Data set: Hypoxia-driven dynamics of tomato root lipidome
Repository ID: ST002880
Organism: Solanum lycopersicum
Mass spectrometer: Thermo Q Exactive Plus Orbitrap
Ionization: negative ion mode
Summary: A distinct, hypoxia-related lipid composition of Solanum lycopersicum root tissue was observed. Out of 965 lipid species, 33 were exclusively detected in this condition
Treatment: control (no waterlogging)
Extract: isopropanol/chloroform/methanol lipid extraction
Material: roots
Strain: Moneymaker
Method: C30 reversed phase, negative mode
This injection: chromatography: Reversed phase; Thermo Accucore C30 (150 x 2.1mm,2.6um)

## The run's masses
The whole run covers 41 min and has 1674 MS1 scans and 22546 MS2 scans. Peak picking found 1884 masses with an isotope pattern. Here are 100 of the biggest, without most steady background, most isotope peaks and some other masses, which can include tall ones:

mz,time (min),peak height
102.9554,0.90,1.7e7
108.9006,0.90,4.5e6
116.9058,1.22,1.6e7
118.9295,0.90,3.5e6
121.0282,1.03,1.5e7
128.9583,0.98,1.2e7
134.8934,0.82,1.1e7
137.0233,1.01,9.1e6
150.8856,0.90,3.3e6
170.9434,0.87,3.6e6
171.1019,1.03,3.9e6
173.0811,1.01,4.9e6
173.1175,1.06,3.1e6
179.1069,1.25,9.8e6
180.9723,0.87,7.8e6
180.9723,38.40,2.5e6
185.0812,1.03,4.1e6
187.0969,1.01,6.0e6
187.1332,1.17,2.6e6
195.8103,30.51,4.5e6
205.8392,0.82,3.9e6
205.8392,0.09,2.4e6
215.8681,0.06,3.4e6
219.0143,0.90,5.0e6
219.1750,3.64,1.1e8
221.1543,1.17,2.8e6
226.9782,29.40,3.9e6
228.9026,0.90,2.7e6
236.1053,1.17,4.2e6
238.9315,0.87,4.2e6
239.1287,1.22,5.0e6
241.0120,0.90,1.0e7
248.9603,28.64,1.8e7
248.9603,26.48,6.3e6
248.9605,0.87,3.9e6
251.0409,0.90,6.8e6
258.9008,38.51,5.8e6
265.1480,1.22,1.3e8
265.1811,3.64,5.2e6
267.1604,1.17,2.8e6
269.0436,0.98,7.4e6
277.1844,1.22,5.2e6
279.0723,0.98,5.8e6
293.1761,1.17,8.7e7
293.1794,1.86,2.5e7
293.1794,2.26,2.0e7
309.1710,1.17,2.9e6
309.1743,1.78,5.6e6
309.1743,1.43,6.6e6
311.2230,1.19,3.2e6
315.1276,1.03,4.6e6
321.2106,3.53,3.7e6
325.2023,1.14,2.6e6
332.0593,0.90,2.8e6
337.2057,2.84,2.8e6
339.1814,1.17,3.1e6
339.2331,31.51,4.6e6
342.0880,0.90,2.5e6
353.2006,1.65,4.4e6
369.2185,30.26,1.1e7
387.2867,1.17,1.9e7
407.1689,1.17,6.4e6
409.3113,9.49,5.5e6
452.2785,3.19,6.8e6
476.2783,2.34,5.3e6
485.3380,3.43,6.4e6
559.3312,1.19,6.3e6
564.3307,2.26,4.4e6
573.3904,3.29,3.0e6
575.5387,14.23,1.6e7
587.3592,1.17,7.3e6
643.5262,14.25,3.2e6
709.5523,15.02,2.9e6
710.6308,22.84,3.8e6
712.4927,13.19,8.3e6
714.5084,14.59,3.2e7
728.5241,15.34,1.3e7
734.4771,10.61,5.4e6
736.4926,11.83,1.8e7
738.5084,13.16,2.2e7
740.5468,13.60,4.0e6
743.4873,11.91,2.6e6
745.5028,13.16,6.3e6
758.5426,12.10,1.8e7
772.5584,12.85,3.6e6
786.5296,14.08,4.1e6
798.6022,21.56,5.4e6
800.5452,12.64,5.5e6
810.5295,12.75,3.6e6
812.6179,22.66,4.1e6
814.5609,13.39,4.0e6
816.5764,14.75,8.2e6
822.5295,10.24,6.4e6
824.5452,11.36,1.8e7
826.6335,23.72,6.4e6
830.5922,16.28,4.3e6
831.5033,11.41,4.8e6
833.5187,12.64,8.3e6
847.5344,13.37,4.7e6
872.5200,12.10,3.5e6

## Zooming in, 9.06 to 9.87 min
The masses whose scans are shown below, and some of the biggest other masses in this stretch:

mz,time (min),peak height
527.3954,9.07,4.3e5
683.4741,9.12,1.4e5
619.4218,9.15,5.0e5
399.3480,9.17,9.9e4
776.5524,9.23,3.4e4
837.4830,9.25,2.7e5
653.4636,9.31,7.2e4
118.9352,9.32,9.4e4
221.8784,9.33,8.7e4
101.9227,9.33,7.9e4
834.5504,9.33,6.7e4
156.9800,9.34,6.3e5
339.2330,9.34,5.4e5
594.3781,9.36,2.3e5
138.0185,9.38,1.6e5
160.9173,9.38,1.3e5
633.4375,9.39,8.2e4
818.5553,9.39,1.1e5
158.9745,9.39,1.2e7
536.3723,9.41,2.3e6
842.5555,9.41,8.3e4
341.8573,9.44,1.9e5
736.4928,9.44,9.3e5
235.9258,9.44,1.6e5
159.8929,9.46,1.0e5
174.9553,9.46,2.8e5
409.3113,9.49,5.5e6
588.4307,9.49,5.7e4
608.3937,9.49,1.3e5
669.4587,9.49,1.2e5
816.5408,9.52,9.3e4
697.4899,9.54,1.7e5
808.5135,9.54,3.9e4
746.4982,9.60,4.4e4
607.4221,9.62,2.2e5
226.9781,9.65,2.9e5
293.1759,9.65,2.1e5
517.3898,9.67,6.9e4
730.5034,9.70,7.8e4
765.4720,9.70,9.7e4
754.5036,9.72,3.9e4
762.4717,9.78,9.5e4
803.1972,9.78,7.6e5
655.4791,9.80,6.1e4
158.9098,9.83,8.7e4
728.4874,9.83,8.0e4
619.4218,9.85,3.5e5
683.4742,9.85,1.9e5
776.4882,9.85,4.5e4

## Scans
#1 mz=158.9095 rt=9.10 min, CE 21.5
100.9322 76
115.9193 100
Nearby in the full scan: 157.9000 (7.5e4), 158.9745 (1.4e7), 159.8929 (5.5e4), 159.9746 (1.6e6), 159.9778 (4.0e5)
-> Reads as inorganic or metal-containing ion. (p = 0.80) The spectrum may be mixed.

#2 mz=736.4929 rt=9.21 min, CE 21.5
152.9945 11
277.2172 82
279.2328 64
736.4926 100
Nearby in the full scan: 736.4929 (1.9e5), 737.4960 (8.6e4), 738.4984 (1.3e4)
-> Likely formula C41H72NO8P ([M-H]-, ion C41H71NO8P-). (p = 0.99).
Annotated peaks:
736.4926 = C41H71NO8P- (precursor)
279.2328 = C18H31O2-
277.2172 = C18H29O2-

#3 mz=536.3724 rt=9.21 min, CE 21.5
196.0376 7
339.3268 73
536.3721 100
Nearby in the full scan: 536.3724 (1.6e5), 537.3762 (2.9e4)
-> Lipid: LPE 22:0 (C27H56NO7P, [M-H]-).
Annotated peaks:
536.3721 = C27H55NO7P- (precursor)
339.3268 = C22H43O2- loss of C5H12NO5P
196.0376 = C5H11NO5P-

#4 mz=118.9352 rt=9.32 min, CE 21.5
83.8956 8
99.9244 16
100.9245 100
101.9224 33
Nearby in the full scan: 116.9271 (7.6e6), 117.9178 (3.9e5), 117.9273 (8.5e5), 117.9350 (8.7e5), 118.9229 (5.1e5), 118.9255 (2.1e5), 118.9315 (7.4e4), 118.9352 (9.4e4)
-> Reads as inorganic or metal-containing ion. This scan alone may not settle the call. (p = 0.78) The spectrum may be mixed.

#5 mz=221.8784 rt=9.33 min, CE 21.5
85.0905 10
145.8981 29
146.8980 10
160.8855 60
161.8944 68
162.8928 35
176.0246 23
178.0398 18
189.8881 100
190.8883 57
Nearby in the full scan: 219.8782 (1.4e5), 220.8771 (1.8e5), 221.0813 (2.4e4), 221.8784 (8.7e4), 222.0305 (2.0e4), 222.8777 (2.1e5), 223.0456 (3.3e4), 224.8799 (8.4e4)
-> Reads as inorganic or metal-containing ion. (p = 0.80)

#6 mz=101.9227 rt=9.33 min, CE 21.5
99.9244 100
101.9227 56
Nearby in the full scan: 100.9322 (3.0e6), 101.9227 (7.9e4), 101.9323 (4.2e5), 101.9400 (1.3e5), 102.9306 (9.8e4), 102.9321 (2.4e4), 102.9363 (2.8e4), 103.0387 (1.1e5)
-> Reads as inorganic or metal-containing ion. This scan alone may not settle the call. (p = 0.78) The spectrum may be mixed.

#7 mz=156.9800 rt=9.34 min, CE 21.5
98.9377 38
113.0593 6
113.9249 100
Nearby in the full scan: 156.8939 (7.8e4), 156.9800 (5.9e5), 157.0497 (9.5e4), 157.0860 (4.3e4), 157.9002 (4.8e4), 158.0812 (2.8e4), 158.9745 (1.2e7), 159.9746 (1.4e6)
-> Reads as inorganic or metal-containing ion. (p = 0.80)

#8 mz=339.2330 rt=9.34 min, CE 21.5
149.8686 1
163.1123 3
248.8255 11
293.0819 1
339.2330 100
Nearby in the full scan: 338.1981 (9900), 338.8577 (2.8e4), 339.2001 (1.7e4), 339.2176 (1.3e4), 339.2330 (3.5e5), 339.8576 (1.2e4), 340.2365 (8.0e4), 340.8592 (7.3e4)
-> Tentative composition C23H31O2-.

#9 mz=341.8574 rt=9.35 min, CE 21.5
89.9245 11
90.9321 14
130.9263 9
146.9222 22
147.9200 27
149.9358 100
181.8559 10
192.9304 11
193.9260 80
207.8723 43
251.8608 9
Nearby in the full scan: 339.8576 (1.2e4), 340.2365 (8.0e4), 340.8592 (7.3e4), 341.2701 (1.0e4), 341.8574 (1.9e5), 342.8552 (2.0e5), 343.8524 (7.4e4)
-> Reads as inorganic or metal-containing ion. (p = 0.80)

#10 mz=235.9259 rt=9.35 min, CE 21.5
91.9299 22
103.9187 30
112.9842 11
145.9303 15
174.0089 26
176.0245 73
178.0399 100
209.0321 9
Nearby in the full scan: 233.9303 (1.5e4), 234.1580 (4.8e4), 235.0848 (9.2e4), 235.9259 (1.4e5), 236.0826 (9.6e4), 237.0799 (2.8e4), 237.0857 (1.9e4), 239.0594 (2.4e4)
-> Reads as inorganic or metal-containing ion. This scan alone may not settle the call. (p = 0.78)

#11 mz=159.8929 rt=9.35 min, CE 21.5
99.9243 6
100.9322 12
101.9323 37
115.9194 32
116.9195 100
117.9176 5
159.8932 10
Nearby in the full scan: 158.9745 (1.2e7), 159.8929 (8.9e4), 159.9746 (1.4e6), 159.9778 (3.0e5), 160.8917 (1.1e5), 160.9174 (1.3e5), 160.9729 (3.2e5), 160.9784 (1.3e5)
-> Reads as inorganic or metal-containing ion. (p = 0.80) The spectrum may be mixed.

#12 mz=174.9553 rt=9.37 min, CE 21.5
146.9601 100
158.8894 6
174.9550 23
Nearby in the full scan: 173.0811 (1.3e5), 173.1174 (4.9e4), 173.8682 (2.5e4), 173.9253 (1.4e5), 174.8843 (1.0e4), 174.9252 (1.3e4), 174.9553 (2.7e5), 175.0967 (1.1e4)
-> Reads as inorganic or metal-containing ion. (p = 0.80)

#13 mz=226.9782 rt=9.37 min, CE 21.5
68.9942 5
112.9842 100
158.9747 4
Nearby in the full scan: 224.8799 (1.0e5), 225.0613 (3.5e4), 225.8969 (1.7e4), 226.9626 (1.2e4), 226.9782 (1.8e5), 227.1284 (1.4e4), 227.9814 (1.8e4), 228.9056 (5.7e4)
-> Reads as inorganic or metal-containing ion. This scan alone may not settle the call. (p = 0.78)

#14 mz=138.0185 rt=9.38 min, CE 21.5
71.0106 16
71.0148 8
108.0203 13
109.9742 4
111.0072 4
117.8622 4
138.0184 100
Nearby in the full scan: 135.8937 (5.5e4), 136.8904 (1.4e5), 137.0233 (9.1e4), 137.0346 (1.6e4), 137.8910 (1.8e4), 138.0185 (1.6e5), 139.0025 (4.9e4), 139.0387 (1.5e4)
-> Reads as inorganic or metal-containing ion. This scan alone may not settle the call. (p = 0.78)

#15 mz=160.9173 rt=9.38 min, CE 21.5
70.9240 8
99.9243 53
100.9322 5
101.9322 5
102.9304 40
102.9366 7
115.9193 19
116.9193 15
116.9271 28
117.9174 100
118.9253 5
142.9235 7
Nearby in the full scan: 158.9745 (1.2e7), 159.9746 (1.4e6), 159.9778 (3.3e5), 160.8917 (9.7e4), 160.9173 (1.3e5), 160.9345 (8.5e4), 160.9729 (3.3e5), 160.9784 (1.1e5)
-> Reads as inorganic or metal-containing ion. (p = 0.80) The spectrum may be mixed.

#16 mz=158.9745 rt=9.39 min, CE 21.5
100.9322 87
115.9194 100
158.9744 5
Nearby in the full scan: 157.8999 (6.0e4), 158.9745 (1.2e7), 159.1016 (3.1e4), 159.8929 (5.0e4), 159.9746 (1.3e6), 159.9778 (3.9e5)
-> Reads as inorganic or metal-containing ion. (p = 0.80)

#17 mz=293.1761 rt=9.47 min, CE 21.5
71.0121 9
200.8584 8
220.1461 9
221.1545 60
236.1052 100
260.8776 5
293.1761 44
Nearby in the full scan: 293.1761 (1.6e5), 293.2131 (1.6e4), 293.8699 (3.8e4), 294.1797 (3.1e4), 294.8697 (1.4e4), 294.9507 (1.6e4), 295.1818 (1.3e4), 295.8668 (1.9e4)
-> Likely formula C17H26O4 ([M-H]-, ion C17H25O4-). (p = 0.99).
Annotated peaks:
293.1761 = C17H25O4- (precursor)
236.1052 = C13H16O4-•
221.1545 = C14H21O2- loss of C3H4O2
Possible structures for C17H26O4 [M-H]- (probability):
CC(C)(C)C1=CC(O)(CCC(=O)O)C=C(C(C)(C)C)C1=O (37%)
CCOC(=O)C1=CC(O)(C(C)(C)C)C(=O)C(C(C)(C)C)=C1 (4%)
(3,5-ditert-butyl-4-hydroxyphenyl) 3-hydroxypropanoate, CC(C)(C)c1cc(OC(=O)CCO)cc(C(C)(C)C)c1O (4%)
other (55%)

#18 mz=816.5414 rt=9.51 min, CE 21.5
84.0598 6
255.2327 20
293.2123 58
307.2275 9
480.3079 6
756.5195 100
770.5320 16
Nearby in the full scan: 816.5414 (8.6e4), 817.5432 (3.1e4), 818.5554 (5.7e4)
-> Likely formula C42H78NO9P ([M+HCOO]-, ion C43H79NO11P-). (p = 0.98).
Annotated peaks:
770.5320 = C42H77NO9P- loss of CH2O2
756.5195 = C41H75NO9P- loss of C2H4O2
307.2275 = C19H31O3-
293.2123 = C18H29O3-
255.2327 = C16H31O2-

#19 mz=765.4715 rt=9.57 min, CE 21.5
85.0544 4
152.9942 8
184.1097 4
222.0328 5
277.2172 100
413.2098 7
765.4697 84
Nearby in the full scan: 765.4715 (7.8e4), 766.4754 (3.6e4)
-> Likely formula C42H71O10P ([M-H]-, ion C42H70O10P-). (p = 0.99).
Annotated peaks:
765.4697 = C42H70O10P- (precursor)
413.2098 = C21H34O6P-
277.2172 = C18H29O2-

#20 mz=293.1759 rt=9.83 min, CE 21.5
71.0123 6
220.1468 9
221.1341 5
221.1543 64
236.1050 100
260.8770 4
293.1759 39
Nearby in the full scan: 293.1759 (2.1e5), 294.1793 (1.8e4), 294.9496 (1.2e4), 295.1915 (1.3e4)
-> Ion formula C17H25O4-; adduct and structure open. (p = 1.00).
Annotated peaks:
293.1759 = C17H25O4- (precursor)
236.1050 = C13H16O4-•
221.1543 = C14H21O2- loss of C3H4O2
221.1341 = C17H17-

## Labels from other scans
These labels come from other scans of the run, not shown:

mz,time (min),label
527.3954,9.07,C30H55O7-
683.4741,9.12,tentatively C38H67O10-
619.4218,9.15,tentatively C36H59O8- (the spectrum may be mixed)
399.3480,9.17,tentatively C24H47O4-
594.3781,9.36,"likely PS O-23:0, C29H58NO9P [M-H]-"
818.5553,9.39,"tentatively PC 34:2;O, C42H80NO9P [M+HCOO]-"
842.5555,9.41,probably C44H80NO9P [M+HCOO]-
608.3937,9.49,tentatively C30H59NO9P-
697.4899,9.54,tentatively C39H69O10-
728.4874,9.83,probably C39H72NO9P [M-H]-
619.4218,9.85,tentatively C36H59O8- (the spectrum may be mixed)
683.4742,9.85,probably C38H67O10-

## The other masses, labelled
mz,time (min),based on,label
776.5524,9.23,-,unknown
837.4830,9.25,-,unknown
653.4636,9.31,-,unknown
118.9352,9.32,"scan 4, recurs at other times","probably an inorganic or metal-containing ion (perhaps background, or a peak's tail)"
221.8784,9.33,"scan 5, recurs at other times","probably an inorganic or metal-containing ion (perhaps background, or a peak's tail)"
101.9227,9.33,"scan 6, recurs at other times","probably an inorganic or metal-containing ion (perhaps background, or a peak's tail)"
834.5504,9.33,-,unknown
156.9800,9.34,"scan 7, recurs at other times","probably an inorganic or metal-containing ion (perhaps background, or a peak's tail)"
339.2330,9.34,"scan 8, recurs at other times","tentatively C23H31O2- (perhaps background, or a peak's tail)"
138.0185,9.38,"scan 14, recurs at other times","probably an inorganic or metal-containing ion (perhaps background, or a peak's tail)"
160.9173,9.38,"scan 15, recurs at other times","probably an inorganic or metal-containing ion (perhaps background, or a peak's tail)"
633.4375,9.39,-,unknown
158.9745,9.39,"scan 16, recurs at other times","probably an inorganic or metal-containing ion (perhaps background, or a peak's tail)"
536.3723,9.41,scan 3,"LPE 22:0, C27H56NO7P [M-H]-"
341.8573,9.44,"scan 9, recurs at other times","probably an inorganic or metal-containing ion (perhaps background, or a peak's tail)"
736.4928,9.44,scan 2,probably C41H72NO8P [M-H]-
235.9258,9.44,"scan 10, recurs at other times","probably an inorganic or metal-containing ion (perhaps background, or a peak's tail)"
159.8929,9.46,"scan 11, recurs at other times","probably an inorganic or metal-containing ion (perhaps background, or a peak's tail)"
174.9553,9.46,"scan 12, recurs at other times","probably an inorganic or metal-containing ion (perhaps background, or a peak's tail)"
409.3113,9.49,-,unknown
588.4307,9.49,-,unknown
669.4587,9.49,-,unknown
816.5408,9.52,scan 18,probably C42H78NO9P [M+HCOO]-
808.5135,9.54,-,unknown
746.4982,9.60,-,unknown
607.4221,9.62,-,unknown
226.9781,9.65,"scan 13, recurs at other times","probably an inorganic or metal-containing ion (perhaps background, or a peak's tail)"
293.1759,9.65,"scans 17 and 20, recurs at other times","probably C17H26O4 [M-H]- (perhaps background, or a peak's tail)"
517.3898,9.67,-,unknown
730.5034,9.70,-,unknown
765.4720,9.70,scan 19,probably C42H71O10P [M-H]-
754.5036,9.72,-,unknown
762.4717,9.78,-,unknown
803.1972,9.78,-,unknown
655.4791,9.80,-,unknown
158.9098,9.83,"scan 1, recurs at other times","probably an inorganic or metal-containing ion (perhaps background, or a peak's tail)"
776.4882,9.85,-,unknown